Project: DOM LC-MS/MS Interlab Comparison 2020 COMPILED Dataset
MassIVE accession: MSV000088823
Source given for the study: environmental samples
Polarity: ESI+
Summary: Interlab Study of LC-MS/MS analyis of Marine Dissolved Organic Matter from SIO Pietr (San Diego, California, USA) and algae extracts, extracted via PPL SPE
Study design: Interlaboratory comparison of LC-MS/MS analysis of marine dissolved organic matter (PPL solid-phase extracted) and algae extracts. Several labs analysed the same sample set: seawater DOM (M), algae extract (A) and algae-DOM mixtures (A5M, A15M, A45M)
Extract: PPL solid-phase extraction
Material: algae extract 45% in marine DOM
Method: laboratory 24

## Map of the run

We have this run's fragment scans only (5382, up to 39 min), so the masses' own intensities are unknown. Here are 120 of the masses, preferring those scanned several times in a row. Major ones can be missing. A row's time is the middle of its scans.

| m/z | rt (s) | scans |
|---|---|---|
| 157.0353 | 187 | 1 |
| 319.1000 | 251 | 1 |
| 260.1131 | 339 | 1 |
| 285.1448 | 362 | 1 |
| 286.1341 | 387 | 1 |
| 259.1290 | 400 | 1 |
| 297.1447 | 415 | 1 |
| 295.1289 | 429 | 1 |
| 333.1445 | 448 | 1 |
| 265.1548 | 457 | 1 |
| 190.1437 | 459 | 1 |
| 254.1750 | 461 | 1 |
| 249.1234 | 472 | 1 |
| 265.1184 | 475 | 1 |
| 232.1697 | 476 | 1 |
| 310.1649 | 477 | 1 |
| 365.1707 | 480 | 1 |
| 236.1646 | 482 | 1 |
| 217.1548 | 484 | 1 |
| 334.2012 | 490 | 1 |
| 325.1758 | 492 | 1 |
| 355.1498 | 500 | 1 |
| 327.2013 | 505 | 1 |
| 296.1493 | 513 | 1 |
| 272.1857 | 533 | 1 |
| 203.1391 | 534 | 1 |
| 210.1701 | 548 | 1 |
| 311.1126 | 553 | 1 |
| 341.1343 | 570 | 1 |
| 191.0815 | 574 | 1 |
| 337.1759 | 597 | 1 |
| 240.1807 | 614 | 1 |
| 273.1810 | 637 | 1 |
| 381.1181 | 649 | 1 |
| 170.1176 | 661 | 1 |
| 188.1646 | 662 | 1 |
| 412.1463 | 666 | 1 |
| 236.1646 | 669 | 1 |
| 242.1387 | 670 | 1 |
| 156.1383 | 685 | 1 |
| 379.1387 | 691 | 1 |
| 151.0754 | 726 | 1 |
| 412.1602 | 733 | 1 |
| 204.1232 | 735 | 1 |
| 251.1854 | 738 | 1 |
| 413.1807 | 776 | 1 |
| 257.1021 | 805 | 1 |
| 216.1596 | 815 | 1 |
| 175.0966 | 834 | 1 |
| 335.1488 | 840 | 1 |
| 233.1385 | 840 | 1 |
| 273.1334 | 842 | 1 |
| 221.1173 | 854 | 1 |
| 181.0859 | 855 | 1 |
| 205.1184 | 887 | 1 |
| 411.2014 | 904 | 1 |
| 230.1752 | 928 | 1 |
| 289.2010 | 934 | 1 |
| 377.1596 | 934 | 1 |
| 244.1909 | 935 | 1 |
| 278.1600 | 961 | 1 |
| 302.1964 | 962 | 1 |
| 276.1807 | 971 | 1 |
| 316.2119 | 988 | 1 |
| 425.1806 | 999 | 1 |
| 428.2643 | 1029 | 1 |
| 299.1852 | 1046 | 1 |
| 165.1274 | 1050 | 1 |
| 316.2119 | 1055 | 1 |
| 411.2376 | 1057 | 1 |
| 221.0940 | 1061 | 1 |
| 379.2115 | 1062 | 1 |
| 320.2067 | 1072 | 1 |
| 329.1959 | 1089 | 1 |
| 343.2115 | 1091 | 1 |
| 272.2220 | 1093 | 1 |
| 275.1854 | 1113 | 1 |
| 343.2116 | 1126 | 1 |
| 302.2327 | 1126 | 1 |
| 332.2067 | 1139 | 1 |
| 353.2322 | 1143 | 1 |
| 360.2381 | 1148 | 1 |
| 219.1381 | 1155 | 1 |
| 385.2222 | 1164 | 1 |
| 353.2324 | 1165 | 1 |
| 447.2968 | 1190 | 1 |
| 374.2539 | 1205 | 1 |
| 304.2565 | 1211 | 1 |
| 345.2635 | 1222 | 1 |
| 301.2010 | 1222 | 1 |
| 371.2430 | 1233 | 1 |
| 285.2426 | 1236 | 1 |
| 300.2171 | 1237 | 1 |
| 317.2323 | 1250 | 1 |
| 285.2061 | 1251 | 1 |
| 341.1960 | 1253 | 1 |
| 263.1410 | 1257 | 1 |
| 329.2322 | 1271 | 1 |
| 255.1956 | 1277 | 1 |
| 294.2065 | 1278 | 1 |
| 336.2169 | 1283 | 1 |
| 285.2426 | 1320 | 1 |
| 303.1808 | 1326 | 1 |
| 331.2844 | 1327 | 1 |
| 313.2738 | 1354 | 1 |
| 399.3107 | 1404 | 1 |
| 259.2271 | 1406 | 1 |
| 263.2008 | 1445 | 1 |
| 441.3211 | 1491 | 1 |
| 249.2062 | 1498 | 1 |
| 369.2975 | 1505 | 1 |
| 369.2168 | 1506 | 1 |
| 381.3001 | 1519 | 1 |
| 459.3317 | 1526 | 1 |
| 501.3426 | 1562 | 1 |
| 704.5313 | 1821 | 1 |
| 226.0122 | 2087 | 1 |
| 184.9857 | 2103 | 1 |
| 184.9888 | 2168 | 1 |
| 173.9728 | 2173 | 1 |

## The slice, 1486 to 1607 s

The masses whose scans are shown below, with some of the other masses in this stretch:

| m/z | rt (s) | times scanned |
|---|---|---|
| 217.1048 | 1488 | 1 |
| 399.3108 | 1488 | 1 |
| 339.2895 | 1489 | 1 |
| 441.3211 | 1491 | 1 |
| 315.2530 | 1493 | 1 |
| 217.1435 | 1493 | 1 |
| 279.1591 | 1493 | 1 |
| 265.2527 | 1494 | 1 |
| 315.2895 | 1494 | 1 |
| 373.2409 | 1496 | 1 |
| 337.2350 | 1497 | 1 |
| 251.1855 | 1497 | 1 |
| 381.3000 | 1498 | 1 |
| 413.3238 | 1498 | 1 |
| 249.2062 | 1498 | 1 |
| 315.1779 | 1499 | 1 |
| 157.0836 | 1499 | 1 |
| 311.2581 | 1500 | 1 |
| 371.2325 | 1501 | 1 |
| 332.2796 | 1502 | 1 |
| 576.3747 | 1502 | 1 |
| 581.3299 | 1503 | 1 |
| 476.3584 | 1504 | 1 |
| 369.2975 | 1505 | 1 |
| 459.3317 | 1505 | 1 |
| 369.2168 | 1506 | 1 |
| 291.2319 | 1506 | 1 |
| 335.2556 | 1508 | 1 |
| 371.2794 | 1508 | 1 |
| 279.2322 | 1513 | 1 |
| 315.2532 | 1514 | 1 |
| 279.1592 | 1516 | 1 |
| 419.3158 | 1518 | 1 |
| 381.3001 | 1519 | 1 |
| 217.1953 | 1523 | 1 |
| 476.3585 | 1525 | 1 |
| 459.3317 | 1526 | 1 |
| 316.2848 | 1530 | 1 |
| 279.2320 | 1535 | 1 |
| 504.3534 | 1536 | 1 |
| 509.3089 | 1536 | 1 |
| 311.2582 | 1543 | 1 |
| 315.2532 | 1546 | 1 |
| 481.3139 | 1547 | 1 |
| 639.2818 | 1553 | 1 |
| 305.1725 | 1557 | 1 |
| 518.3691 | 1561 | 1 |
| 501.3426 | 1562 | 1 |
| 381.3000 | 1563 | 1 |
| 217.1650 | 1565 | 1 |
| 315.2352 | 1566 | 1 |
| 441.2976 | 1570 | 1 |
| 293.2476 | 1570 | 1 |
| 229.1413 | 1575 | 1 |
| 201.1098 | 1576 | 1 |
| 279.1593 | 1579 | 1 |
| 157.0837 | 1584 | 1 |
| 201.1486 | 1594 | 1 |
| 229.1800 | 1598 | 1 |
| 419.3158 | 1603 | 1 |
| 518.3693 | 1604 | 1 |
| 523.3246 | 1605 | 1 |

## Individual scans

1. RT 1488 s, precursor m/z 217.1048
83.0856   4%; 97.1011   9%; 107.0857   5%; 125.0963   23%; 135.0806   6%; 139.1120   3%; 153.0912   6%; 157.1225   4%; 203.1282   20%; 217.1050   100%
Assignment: Small ions: 107.0857 C8H11+.

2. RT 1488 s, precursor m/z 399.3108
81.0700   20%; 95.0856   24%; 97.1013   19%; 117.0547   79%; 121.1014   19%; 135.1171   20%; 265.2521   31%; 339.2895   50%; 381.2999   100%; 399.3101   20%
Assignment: Best ion formula, uncertain: C23H43O5+.
Fragment ions:
- 399.3101 C23H43O5+ (precursor)
- 381.2999 C23H41O4+
- 339.2895 C21H39O3+
- 265.2521 C18H33O+
- 135.1171 C10H15+
- 121.1014 C9H13+
- 117.0547 C5H9O3+
- 97.1013 C7H13+
- 95.0856 C7H11+
- 81.0700 C6H9+

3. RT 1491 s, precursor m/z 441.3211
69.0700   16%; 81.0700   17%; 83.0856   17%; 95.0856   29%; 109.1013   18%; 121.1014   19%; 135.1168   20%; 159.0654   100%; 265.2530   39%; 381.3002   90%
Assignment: C25H45O6+; most likely C25H44O6 as [M+H]+. No structure assigned. Confidence 0.97.
Fragment ions:
- 381.3002 C23H41O4+
- 265.2530 C18H33O+
- 159.0654 C7H11O4+
- 135.1168 C10H15+
- 121.1014 C9H13+
- 109.1013 C8H13+
- 95.0856 C7H11+
- 83.0856 C6H11+
- 81.0700 C6H9+
- 69.0700 C5H9+

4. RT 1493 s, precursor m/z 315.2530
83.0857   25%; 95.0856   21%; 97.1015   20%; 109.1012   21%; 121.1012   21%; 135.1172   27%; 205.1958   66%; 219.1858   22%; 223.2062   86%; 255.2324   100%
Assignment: C18H35O4+; most likely C18H34O4 as [M+H]+. No structure assigned. Confidence 0.96.
Fragment ions:
- 255.2324 C16H31O2+
- 223.2062 C15H27O+
- 205.1958 C15H25+
- 135.1172 C10H15+
- 121.1012 C9H13+
- 109.1012 C8H13+
- 97.1015 C7H13+
- 95.0856 C7H11+
- 83.0857 C6H11+

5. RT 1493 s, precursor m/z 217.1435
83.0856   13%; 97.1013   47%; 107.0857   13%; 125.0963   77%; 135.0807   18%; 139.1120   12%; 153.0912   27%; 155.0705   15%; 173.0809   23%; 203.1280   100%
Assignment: [M+H]+ of C11H20O4; a weak lead is Dimethyl azelate, COC(=O)CCCCCCCC(=O)OC or something close to it. Confidence 0.52.
Fragment ions:
- 203.1280 C10H19O4+
- 173.0809 C8H13O4+
- 155.0705 C8H11O3+
- 153.0912 C9H13O2+
- 139.1120 C9H15O+
- 135.0807 C9H11O+
- 125.0963 C8H13O+
- 107.0857 C8H11+
- 97.1013 C7H13+
- 83.0856 C6H11+
Possible structures for C11H20O4 [M+H]+ (probability):
- Dimethyl azelate, COC(=O)CCCCCCCC(=O)OC (40%)
- 10-Methoxy-10-oxodecanoic acid, COC(=O)CCCCCCCCC(=O)O (4%)
- not listed (56%)

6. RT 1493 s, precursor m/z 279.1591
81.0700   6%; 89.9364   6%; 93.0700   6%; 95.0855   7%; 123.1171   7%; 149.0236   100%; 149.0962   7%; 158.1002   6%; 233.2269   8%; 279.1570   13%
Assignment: C16H23O4+; most likely C16H22O4 as [M+H]+. No structure assigned. Confidence 0.91.
Fragment ions:
- 279.1570 C16H23O4+ (precursor)
- 149.0962 C10H13O+
- 149.0236 C8H5O3+
- 123.1171 C9H15+
- 95.0855 C7H11+
- 93.0700 C7H9+
- 81.0700 C6H9+
Possible structures for C16H22O4 [M+H]+ (probability):
- Dibutyl phthalate, CCCCOC(=O)c1ccccc1C(=O)OCCCC (17%)
- Octyl hydrogen phthalate, CCCCCCCCOC(=O)c1ccccc1C(=O)O (4%)
- Diisobutyl phthalate, CC(C)COC(=O)c1ccccc1C(=O)OCC(C)C (4%)
- not listed (75%)

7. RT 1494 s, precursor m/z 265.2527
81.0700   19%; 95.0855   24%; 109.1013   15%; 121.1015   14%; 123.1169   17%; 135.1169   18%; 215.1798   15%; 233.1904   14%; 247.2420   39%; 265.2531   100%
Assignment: The ion is C18H33O+. Confidence 1.00.
Fragment ions:
- 265.2531 C18H33O+ (precursor)
- 247.2420 C18H31+
- 135.1169 C10H15+
- 123.1169 C9H15+
- 121.1015 C9H13+
- 109.1013 C8H13+
- 95.0855 C7H11+
- 81.0700 C6H9+

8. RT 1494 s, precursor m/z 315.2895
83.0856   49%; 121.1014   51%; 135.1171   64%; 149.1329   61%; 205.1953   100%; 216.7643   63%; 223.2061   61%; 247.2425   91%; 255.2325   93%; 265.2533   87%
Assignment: C19H39O3+; most likely C19H38O3 as [M+H]+. No structure assigned. Confidence 0.92.
Fragment ions:
- 265.2533 C18H33O+
- 255.2325 C16H31O2+
- 247.2425 C18H31+
- 149.1329 C11H17+
- 135.1171 C10H15+
- 121.1014 C9H13+
- 83.0856 C6H11+

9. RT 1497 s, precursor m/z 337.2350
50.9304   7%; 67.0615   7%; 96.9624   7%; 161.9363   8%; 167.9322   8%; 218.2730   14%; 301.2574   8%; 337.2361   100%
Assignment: The ion is C18H34NaO4+. Another ion of the same compound would help confirm this.

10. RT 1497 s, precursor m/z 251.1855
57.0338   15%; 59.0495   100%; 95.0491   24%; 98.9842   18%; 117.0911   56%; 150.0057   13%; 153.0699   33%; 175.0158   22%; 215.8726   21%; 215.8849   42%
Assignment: Likely Tetrapropylene glycol, CC(O)COC(C)COC(C)COC(C)CO (C12H26O5, [M+H]+). Confidence 0.72.
Fragment ions:
- 117.0911 C6H13O2+
- 95.0491 C6H7O+
- 59.0495 C3H7O+
- 57.0338 C3H5O+
Possible structures for C12H26O5 [M+H]+ (probability):
- Tetrapropylene glycol, CC(O)COC(C)COC(C)COC(C)CO (72%)
- not listed (28%)

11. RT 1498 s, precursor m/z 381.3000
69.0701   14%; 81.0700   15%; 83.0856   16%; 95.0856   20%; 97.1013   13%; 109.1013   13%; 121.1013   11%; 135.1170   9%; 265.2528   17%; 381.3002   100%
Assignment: The ion is C23H41O4+. Confidence 1.00.
Fragment ions:
- 381.3002 C23H41O4+ (precursor)
- 265.2528 C18H33O+
- 135.1170 C10H15+
- 121.1013 C9H13+
- 109.1013 C8H13+
- 97.1013 C7H13+
- 95.0856 C7H11+
- 83.0856 C6H11+
- 81.0700 C6H9+
- 69.0701 C5H9+

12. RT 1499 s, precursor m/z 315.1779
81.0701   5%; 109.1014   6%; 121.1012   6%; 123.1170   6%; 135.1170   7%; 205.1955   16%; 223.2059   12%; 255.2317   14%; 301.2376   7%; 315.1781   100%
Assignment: Small ions: 135.1170 C10H15+, 123.1170 C9H15+, 121.1012 C9H13+, 109.1014 C8H13+, 81.0701 C6H9+.

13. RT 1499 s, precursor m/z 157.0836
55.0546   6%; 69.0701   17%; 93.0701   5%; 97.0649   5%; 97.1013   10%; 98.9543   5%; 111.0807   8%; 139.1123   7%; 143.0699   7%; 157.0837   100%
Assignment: Best ion formula, uncertain: C6H14NaO3+. This scan alone may not settle the call.

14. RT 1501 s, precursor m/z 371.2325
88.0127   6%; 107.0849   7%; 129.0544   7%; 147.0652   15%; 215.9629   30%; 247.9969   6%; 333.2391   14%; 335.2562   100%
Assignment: Mass differences fit HCl to 335.2562. Small ions: 147.0652 C6H11O4+, 129.0544 C6H9O3+.

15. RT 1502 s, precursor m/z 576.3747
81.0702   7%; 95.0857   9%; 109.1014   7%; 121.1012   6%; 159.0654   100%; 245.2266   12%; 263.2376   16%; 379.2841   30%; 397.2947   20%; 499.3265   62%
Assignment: [M+NH4]+ of C29H50O10; a weak lead is 2,3-diacetyloxypropyl 9,10-diacetyloxyoctadecanoate, CCCCCCCCC(OC(C)=O)C(CCCCCCCC(=O)OCC(COC(C)=O)OC(C)=O)OC(C)=O or something close to it. Confidence 0.52.
Fragment ions:
- 499.3265 C27H47O8+
- 397.2947 C23H41O5+
- 379.2841 C23H39O4+
- 263.2376 C18H31O+
- 245.2266 C18H29+
- 159.0654 C7H11O4+
- 121.1012 C9H13+
- 109.1014 C8H13+
- 95.0857 C7H11+
- 81.0702 C6H9+
Possible structures for C29H50O10 [M+NH4]+ (probability):
- 2,3-diacetyloxypropyl 9,10-diacetyloxyoctadecanoate, CCCCCCCCC(OC(C)=O)C(CCCCCCCC(=O)OCC(COC(C)=O)OC(C)=O)OC(C)=O (30%)
- 1,3-diacetyloxypropan-2-yl 9,10-diacetyloxyoctadecanoate, CCCCCCCCC(OC(C)=O)C(CCCCCCCC(=O)OC(COC(C)=O)COC(C)=O)OC(C)=O (6%)
- not listed (64%)

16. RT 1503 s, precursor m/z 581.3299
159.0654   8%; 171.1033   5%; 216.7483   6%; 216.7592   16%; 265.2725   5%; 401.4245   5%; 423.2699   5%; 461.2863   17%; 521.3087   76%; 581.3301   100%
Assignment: Elutes with scan 15, and together they fit one molecule, C29H50O10, as [M+NH4]+ there and [M+Na]+ here. [M+Na]+ of C29H50O10; a weak lead is 2,3-diacetyloxypropyl 9,10-diacetyloxyoctadecanoate, CCCCCCCCC(OC(C)=O)C(CCCCCCCC(=O)OCC(COC(C)=O)OC(C)=O)OC(C)=O or something close to it. Another ion of the same compound would help confirm this. Confidence 0.51.
Fragment ions:
- 581.3301 C29H50NaO10+ (precursor)
- 521.3087 C27H46NaO8+
- 159.0654 C7H11O4+

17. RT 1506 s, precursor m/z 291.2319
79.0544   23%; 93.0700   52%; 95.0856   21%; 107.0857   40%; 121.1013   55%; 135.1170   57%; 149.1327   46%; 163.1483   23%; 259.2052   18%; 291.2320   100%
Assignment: The ion is C19H31O2+. Confidence 1.00.
Fragment ions:
- 291.2320 C19H31O2+ (precursor)
- 259.2052 C18H27O+
- 163.1483 C12H19+
- 149.1327 C11H17+
- 135.1170 C10H15+
- 121.1013 C9H13+
- 107.0857 C8H11+
- 95.0856 C7H11+
- 93.0700 C7H9+
- 79.0544 C6H7+

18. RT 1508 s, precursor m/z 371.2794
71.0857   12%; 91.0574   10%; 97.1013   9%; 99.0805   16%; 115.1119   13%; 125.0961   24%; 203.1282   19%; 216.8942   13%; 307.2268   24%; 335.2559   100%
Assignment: Small ions: 125.0961 C8H13O+, 115.1119 C7H15O+, 99.0805 C6H11O+, 97.1013 C7H13+, 71.0857 C5H11+.

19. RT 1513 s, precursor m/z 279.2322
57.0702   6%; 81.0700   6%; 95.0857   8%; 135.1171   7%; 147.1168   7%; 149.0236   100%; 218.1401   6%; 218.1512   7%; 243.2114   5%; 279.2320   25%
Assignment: The ion is C18H31O2+. Much of the strong signal is not assigned to this ion.

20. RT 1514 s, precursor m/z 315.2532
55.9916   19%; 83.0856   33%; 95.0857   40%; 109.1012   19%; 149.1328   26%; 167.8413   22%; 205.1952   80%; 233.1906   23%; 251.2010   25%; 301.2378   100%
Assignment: C18H35O4+; most likely C18H34O4 as [M+H]+. No structure assigned. Confidence 0.95. Likely class: Fatty Acyls.
Fragment ions:
- 301.2378 C17H33O4+
- 251.2010 C16H27O2+
- 233.1906 C16H25O+
- 205.1952 C15H25+
- 149.1328 C11H17+
- 109.1012 C8H13+
- 95.0857 C7H11+
- 83.0856 C6H11+
Possible structures for C18H34O4 [M+H]+ (probability):
- Dimethyl hexadecanedioate, COC(=O)CCCCCCCCCCCCCCC(=O)OC (29%)
- Octadecanedioic acid, O=C(O)CCCCCCCCCCCCCCCCC(=O)O (9%)
- 17-methoxy-17-oxoheptadecanoic acid, COC(=O)CCCCCCCCCCCCCCCC(=O)O (3%)
- not listed (59%)

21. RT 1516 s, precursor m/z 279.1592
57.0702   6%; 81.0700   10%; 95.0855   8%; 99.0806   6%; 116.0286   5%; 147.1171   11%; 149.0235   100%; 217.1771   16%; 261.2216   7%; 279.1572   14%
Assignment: C16H23O4+; most likely C16H22O4 as [M+H]+. No structure assigned. Confidence 0.81. Likely class: Benzene and substituted derivatives.
Fragment ions:
- 279.1572 C16H23O4+ (precursor)
- 149.0235 C8H5O3+
- 147.1171 C11H15+
- 99.0806 C6H11O+
- 95.0855 C7H11+
- 81.0700 C6H9+
- 57.0702 C4H9+
Possible structures for C16H22O4 [M+H]+ (probability):
- Dibutyl phthalate, CCCCOC(=O)c1ccccc1C(=O)OCCCC (16%)
- Octyl hydrogen phthalate, CCCCCCCCOC(=O)c1ccccc1C(=O)O (9%)
- Diisobutyl phthalate, CC(C)COC(=O)c1ccccc1C(=O)OCC(C)C (6%)
- not listed (69%)

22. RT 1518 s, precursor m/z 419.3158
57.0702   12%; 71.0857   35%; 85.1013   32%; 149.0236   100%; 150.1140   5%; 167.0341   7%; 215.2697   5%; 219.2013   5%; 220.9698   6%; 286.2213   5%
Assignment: Candidate ion formulas, none certain: C26H43O4+, score 0.79. Top candidate: [M+H]+ of C26H42O4. Assuming C26H43O4+: assigned product ions: 167.0341 C8H7O4+, 149.0236 C8H5O3+, 85.1013 C6H13+, 71.0857 C5H11+, 57.0702 C4H9+. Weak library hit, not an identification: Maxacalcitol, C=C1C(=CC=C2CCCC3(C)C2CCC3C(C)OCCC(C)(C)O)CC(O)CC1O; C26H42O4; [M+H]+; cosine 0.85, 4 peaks.

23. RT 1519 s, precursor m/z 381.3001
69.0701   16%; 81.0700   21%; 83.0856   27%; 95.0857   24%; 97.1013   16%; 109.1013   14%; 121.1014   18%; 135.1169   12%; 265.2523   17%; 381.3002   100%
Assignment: The ion is C23H41O4+. Confidence 1.00.
Fragment ions:
- 381.3002 C23H41O4+ (precursor)
- 265.2523 C18H33O+
- 135.1169 C10H15+
- 121.1014 C9H13+
- 109.1013 C8H13+
- 97.1013 C7H13+
- 95.0857 C7H11+
- 83.0856 C6H11+
- 81.0700 C6H9+
- 69.0701 C5H9+

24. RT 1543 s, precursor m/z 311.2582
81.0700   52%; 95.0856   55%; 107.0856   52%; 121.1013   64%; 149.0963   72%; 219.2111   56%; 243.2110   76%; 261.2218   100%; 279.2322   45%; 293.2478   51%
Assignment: The ion is C19H35O3+. Confidence 1.00.
Fragment ions:
- 293.2478 C19H33O2+
- 279.2322 C18H31O2+
- 261.2218 C18H29O+
- 243.2110 C18H27+
- 219.2111 C16H27+
- 149.0963 C10H13O+
- 121.1013 C9H13+
- 107.0856 C8H11+
- 95.0856 C7H11+
- 81.0700 C6H9+

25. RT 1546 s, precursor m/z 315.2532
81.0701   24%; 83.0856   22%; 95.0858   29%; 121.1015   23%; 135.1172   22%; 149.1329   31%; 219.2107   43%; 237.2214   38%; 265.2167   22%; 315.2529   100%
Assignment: C18H35O4+; most likely C18H34O4 as [M+H]+. No structure assigned. Confidence 0.92.
Fragment ions:
- 315.2529 C18H35O4+ (precursor)
- 265.2167 C17H29O2+
- 237.2214 C16H29O+
- 219.2107 C16H27+
- 149.1329 C11H17+
- 135.1172 C10H15+
- 121.1015 C9H13+
- 95.0858 C7H11+
- 83.0856 C6H11+
- 81.0701 C6H9+

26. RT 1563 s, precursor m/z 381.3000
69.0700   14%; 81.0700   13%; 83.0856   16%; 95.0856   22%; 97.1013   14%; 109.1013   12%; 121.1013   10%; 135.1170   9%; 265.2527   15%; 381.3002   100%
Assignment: The ion is C23H41O4+. Confidence 1.00.
Fragment ions:
- 381.3002 C23H41O4+ (precursor)
- 265.2527 C18H33O+
- 135.1170 C10H15+
- 121.1013 C9H13+
- 109.1013 C8H13+
- 97.1013 C7H13+
- 95.0856 C7H11+
- 83.0856 C6H11+
- 81.0700 C6H9+
- 69.0700 C5H9+

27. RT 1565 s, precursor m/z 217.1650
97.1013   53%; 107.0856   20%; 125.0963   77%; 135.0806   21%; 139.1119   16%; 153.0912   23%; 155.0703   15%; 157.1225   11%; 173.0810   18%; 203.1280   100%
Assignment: No annotation.

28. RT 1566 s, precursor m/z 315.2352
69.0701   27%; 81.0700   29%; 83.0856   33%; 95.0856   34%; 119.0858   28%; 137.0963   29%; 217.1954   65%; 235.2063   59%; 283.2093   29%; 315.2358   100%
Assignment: Mass differences fit CH4O to 283.2093. Candidate ion formulas, none certain: C18H35O2S+, score 0.87. Top candidate: [M+H]+ of C18H34O2S. Assuming C18H35O2S+: fragments: 283.2093 C17H31OS+, 235.2063 C16H27O+, 217.1954 C16H25+, 137.0963 C9H13O+, 119.0858 C9H11+, 95.0856 C7H11+, 83.0856 C6H11+, 81.0700 C6H9+, 69.0701 C5H9+.

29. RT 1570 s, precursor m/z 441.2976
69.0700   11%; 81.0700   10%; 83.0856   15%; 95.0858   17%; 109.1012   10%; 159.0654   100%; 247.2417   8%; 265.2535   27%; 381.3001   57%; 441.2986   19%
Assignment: [M+Na]+ of C26H42O4; a weak lead is Diisononyl phthalate, CC(C)CCCCCCOC(=O)c1ccccc1C(=O)OCCCCCCC(C)C or something close to it. Confidence 0.52. Likely class: Benzene and substituted derivatives. Another ion of the same compound would help confirm this.
Fragment ions:
- 441.2986 C26H42NaO4+ (precursor)
- 381.3001 C23H41O4+
- 265.2535 C18H33O+
- 247.2417 C18H31+
- 159.0654 C7H11O4+
- 109.1012 C8H13+
- 95.0858 C7H11+
- 83.0856 C6H11+
- 81.0700 C6H9+
- 69.0700 C5H9+

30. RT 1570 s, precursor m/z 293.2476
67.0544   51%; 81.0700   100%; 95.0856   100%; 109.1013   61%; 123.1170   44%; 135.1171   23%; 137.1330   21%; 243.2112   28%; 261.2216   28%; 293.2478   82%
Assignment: A weak lead: FA 18:3 methyl ester, C19H32O2, [M+H]+. Confidence 0.83.
Fragment ions:
- 293.2478 C19H33O2+ (precursor)
- 261.2216 C18H29O+
- 243.2112 C18H27+
- 137.1330 C10H17+
- 135.1171 C10H15+
- 123.1170 C9H15+
- 109.1013 C8H13+
- 95.0856 C7H11+
- 81.0700 C6H9+
- 67.0544 C5H7+

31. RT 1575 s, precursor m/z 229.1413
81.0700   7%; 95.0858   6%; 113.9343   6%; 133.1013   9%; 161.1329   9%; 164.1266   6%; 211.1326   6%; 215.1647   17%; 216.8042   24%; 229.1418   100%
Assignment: No annotation.

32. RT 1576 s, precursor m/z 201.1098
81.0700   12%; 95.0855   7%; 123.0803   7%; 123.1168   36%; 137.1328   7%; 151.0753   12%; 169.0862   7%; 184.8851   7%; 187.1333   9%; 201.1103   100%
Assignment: Best ion formula, uncertain: C8H18NaO4+. This spectrum alone may not be enough to confirm it.

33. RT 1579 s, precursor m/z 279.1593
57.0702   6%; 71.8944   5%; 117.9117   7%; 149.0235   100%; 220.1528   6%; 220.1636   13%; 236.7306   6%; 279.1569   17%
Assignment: C16H23O4+; most likely C16H22O4 as [M+H]+. No structure assigned. Confidence 0.96.
Fragment ions:
- 279.1569 C16H23O4+ (precursor)
- 149.0235 C8H5O3+
- 57.0702 C4H9+

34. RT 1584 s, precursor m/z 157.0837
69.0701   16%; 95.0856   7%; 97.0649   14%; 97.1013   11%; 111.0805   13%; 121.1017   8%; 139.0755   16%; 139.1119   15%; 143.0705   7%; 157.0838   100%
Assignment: Best ion formula, uncertain: C6H14NaO3+. This spectrum alone may not be enough to confirm it.

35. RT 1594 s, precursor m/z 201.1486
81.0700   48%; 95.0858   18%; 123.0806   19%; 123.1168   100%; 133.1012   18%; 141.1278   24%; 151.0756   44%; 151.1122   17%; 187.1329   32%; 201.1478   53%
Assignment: C11H21O3+; most likely C11H20O3 as [M+H]+. No structure assigned. Confidence 0.91.
Fragment ions:
- 201.1478 C11H21O3+ (precursor)
- 187.1329 C10H19O3+
- 151.1122 C10H15O+
- 141.1278 C9H17O+
- 133.1012 C10H13+
- 123.1168 C9H15+
- 123.0806 C8H11O+
- 95.0858 C7H11+
- 81.0700 C6H9+

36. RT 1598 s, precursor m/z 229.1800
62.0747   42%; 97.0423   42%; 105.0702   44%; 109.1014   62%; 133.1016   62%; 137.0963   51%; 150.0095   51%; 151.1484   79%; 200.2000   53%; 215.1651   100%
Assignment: Best ion formula, uncertain: C13H25O3+. Confidence 0.83.
Fragment ions:
- 215.1651 C12H23O3+
- 151.1484 C11H19+
- 133.1016 C10H13+
- 109.1014 C8H13+
- 105.0702 C8H9+
Possible structures for C13H24O3 [M+H]+ (probability):
- 2-(4-butyl-2,2-dimethyloxan-4-yl)acetic acid, CCCCC1(CC(=O)O)CCOC(C)(C)C1 (6%)
- 3-(2,2-dimethyloxan-4-yl)-4-methylpentanoic acid, CC(C)C(CC(=O)O)C1CCOC(C)(C)C1 (6%)
- CC(=O)OCC1C(C)CCC(C(C)C)C1O (in silico) (4%)
- not listed (84%)

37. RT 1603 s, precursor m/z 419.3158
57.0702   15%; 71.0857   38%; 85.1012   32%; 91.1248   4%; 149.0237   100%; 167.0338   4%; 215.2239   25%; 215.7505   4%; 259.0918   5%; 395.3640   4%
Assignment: Candidate ion formulas, none certain: C26H43O4+, score 0.88. Top candidate: [M+H]+ of C26H42O4. Assuming C26H43O4+: fragment formulas: 167.0338 C8H7O4+, 149.0237 C8H5O3+, 85.1012 C6H13+, 71.0857 C5H11+, 57.0702 C4H9+. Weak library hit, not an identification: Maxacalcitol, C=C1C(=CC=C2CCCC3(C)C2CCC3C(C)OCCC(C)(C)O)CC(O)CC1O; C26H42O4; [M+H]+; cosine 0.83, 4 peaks.

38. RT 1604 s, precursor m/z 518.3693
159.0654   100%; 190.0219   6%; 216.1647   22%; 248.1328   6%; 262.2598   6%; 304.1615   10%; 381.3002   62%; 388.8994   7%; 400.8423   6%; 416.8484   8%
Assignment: [M+NH4]+ of C27H48O8; a weak lead is 2,3-diacetyloxypropyl 12-acetyloxyoctadecanoate, CCCCCCC(CCCCCCCCCCC(=O)OCC(COC(C)=O)OC(C)=O)OC(C)=O or something close to it. This scan alone may not settle the call. Confidence 0.51.
Fragment ions:
- 381.3002 C23H41O4+
- 159.0654 C7H11O4+
Possible structures for C27H48O8 [M+NH4]+ (probability):
- 2,3-diacetyloxypropyl 12-acetyloxyoctadecanoate, CCCCCCC(CCCCCCCCCCC(=O)OCC(COC(C)=O)OC(C)=O)OC(C)=O (35%)
- 1,3-diacetyloxypropan-2-yl 12-acetyloxyoctadecanoate, CCCCCCC(CCCCCCCCCCC(=O)OC(COC(C)=O)COC(C)=O)OC(C)=O (6%)
- 2,3-diacetyloxypropyl 10-acetyloxyoctadecanoate, CCCCCCCCC(CCCCCCCCC(=O)OCC(COC(C)=O)OC(C)=O)OC(C)=O (3%)
- not listed (56%)

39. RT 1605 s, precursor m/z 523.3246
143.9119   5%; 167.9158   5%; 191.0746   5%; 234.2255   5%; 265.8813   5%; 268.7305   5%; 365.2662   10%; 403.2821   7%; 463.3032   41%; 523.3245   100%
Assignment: Elutes with scan 38, and the two masses fit one molecule, C27H48O8, as [M+NH4]+ there and [M+Na]+ here. So this ion is probably C27H48NaO8+.
Fragment ions:
- 523.3245 C27H48NaO8+ (precursor)
- 463.3032 C25H44NaO6+
- 403.2821 C23H40NaO4+
- 365.2662 C20H38NaO4+
Possible structures for C27H48O8 [M+Na]+ (probability):
- 2,3-diacetyloxypropyl 12-acetyloxyoctadecanoate, CCCCCCC(CCCCCCCCCCC(=O)OCC(COC(C)=O)OC(C)=O)OC(C)=O (14%)
- CCCCCCCC(CCCCCCCCCC(=O)OCC(COC(C)=O)OC(C)=O)OC(C)=O (5%)
- 2,3-diacetyloxypropyl 3-acetyloxyoctadecanoate, CCCCCCCCCCCCCCCC(CC(=O)OCC(COC(C)=O)OC(C)=O)OC(C)=O (4%)
- 1,3-diacetyloxypropan-2-yl 9-acetyloxyoctadecanoate, CCCCCCCCCC(CCCCCCCC(=O)OC(COC(C)=O)COC(C)=O)OC(C)=O (3%)
- not listed (74%)

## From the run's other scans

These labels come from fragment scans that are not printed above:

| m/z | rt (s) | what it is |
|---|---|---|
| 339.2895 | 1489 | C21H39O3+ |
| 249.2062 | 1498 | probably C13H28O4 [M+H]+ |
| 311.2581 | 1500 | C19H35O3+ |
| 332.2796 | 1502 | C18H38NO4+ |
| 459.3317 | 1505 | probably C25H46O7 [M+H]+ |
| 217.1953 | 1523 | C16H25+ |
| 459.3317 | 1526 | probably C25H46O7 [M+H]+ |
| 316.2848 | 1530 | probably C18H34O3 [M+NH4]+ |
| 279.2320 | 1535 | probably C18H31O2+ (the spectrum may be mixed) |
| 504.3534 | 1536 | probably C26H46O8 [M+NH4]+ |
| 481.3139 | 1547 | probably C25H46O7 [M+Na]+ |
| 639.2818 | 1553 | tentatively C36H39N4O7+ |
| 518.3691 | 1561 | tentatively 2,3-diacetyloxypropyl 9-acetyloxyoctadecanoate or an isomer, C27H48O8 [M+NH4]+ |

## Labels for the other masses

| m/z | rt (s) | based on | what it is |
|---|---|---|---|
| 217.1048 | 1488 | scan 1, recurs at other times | unlabelled (perhaps background, or a peak's tail) |
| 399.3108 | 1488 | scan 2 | tentatively C23H43O5+ |
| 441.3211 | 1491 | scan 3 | probably C25H44O6 [M+H]+ |
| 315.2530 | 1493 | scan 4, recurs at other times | probably C18H34O4 [M+H]+ (perhaps background, or a peak's tail) |
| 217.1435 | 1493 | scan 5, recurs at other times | tentatively Dimethyl azelate or an isomer, C11H20O4 [M+H]+ (perhaps background, or a peak's tail) |
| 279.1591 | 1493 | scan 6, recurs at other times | probably C16H22O4 [M+H]+ (perhaps background, or a peak's tail) |
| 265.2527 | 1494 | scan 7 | C18H33O+ |
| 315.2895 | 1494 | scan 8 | probably C19H38O3 [M+H]+ |
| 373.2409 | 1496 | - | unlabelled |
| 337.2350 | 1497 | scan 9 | probably C18H34NaO4+ |
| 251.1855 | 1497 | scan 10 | likely Tetrapropylene glycol, C12H26O5 [M+H]+, usually a lab contaminant |
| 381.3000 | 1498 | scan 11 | C23H41O4+ |
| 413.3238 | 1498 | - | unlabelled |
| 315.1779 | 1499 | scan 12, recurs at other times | unlabelled (perhaps background, or a peak's tail) |
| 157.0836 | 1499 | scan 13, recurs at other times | tentatively C6H14NaO3+ (perhaps background, or a peak's tail) |
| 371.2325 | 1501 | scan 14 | unlabelled |
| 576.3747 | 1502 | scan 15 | tentatively 2,3-diacetyloxypropyl 9,10-diacetyloxyoctadecanoate or an isomer, C29H50O10 [M+NH4]+ |
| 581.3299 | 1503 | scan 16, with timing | probably [M+Na]+ of the molecule that gives 576.3747 (C29H50O10) |
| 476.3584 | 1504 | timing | probably [M+NH4]+ of the molecule that gives 459.3317 (C25H46O7) |
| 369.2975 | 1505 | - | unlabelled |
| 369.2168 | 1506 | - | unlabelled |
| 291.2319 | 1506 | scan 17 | C19H31O2+ |
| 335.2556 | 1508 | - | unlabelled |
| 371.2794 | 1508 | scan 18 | unlabelled |
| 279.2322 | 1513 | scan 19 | probably C18H31O2+ (the spectrum may be mixed) |
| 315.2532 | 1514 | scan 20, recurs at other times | probably C18H34O4 [M+H]+ (perhaps background, or a peak's tail) |
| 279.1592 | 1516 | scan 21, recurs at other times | probably C16H22O4 [M+H]+ (perhaps background, or a peak's tail) |
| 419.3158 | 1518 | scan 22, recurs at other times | unlabelled (perhaps background, or a peak's tail) |
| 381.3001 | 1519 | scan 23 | C23H41O4+ |
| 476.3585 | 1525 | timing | probably [M+NH4]+ of the molecule that gives 459.3317 (C25H46O7) |
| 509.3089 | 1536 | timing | probably [M+Na]+ of the molecule that gives 504.3534 (C26H46O8) |
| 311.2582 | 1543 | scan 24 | C19H35O3+ |
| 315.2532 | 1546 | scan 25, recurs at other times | probably C18H34O4 [M+H]+ (perhaps background, or a peak's tail) |
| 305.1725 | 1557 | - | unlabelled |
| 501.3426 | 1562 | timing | probably [M+H]+ of the molecule that gives 518.3691 (C27H48O8) |
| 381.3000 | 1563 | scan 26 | C23H41O4+ |
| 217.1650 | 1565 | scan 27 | unlabelled |
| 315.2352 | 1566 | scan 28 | unlabelled |
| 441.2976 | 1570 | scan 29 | tentatively Diisononyl phthalate or an isomer, C26H42O4 [M+Na]+, usually a lab contaminant |
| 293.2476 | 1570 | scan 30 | tentatively FA 18:3 methyl ester, C19H32O2 [M+H]+ |
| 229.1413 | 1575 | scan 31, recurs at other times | unlabelled (perhaps background, or a peak's tail) |
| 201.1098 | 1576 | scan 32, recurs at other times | tentatively C8H18NaO4+ (perhaps background, or a peak's tail) |
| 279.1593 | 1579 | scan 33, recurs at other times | probably C16H22O4 [M+H]+ (perhaps background, or a peak's tail) |
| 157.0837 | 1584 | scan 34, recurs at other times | tentatively C6H14NaO3+ (perhaps background, or a peak's tail) |
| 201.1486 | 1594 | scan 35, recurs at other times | probably C11H20O3 [M+H]+ (perhaps background, or a peak's tail) |
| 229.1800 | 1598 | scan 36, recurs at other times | tentatively C13H25O3+ (perhaps background, or a peak's tail) |
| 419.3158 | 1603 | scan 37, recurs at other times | unlabelled (perhaps background, or a peak's tail) |
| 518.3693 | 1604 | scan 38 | tentatively 2,3-diacetyloxypropyl 12-acetyloxyoctadecanoate or an isomer, C27H48O8 [M+NH4]+ |
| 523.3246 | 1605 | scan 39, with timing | probably [M+Na]+ of the molecule that gives 518.3693 (C27H48O8) |

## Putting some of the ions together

- At 1502 s, 2 masses probably come from one molecule, tentatively 2,3-diacetyloxypropyl 9,10-diacetyloxyoctadecanoate or an isomer (C29H50O10): 576.3747 [M+NH4]+ and 581.3299 [M+Na]+.
- At 1505 s, 2 masses probably come from one molecule, C25H46O7: 459.3317 [M+H]+ and 476.3584 [M+NH4]+.
- At 1526 s, 2 masses probably come from one molecule, C25H46O7: 459.3317 [M+H]+ and 476.3585 [M+NH4]+.
- At 1536 s, 2 masses probably come from one molecule, C26H46O8: 504.3534 [M+NH4]+ and 509.3089 [M+Na]+.
- At 1561 s, 2 masses probably come from one molecule, tentatively 2,3-diacetyloxypropyl 9-acetyloxyoctadecanoate or an isomer (C27H48O8): 518.3691 [M+NH4]+ and 501.3426 [M+H]+.
- At 1604 s, 2 masses probably come from one molecule, tentatively 2,3-diacetyloxypropyl 12-acetyloxyoctadecanoate or an isomer (C27H48O8): 518.3693 [M+NH4]+ and 523.3246 [M+Na]+.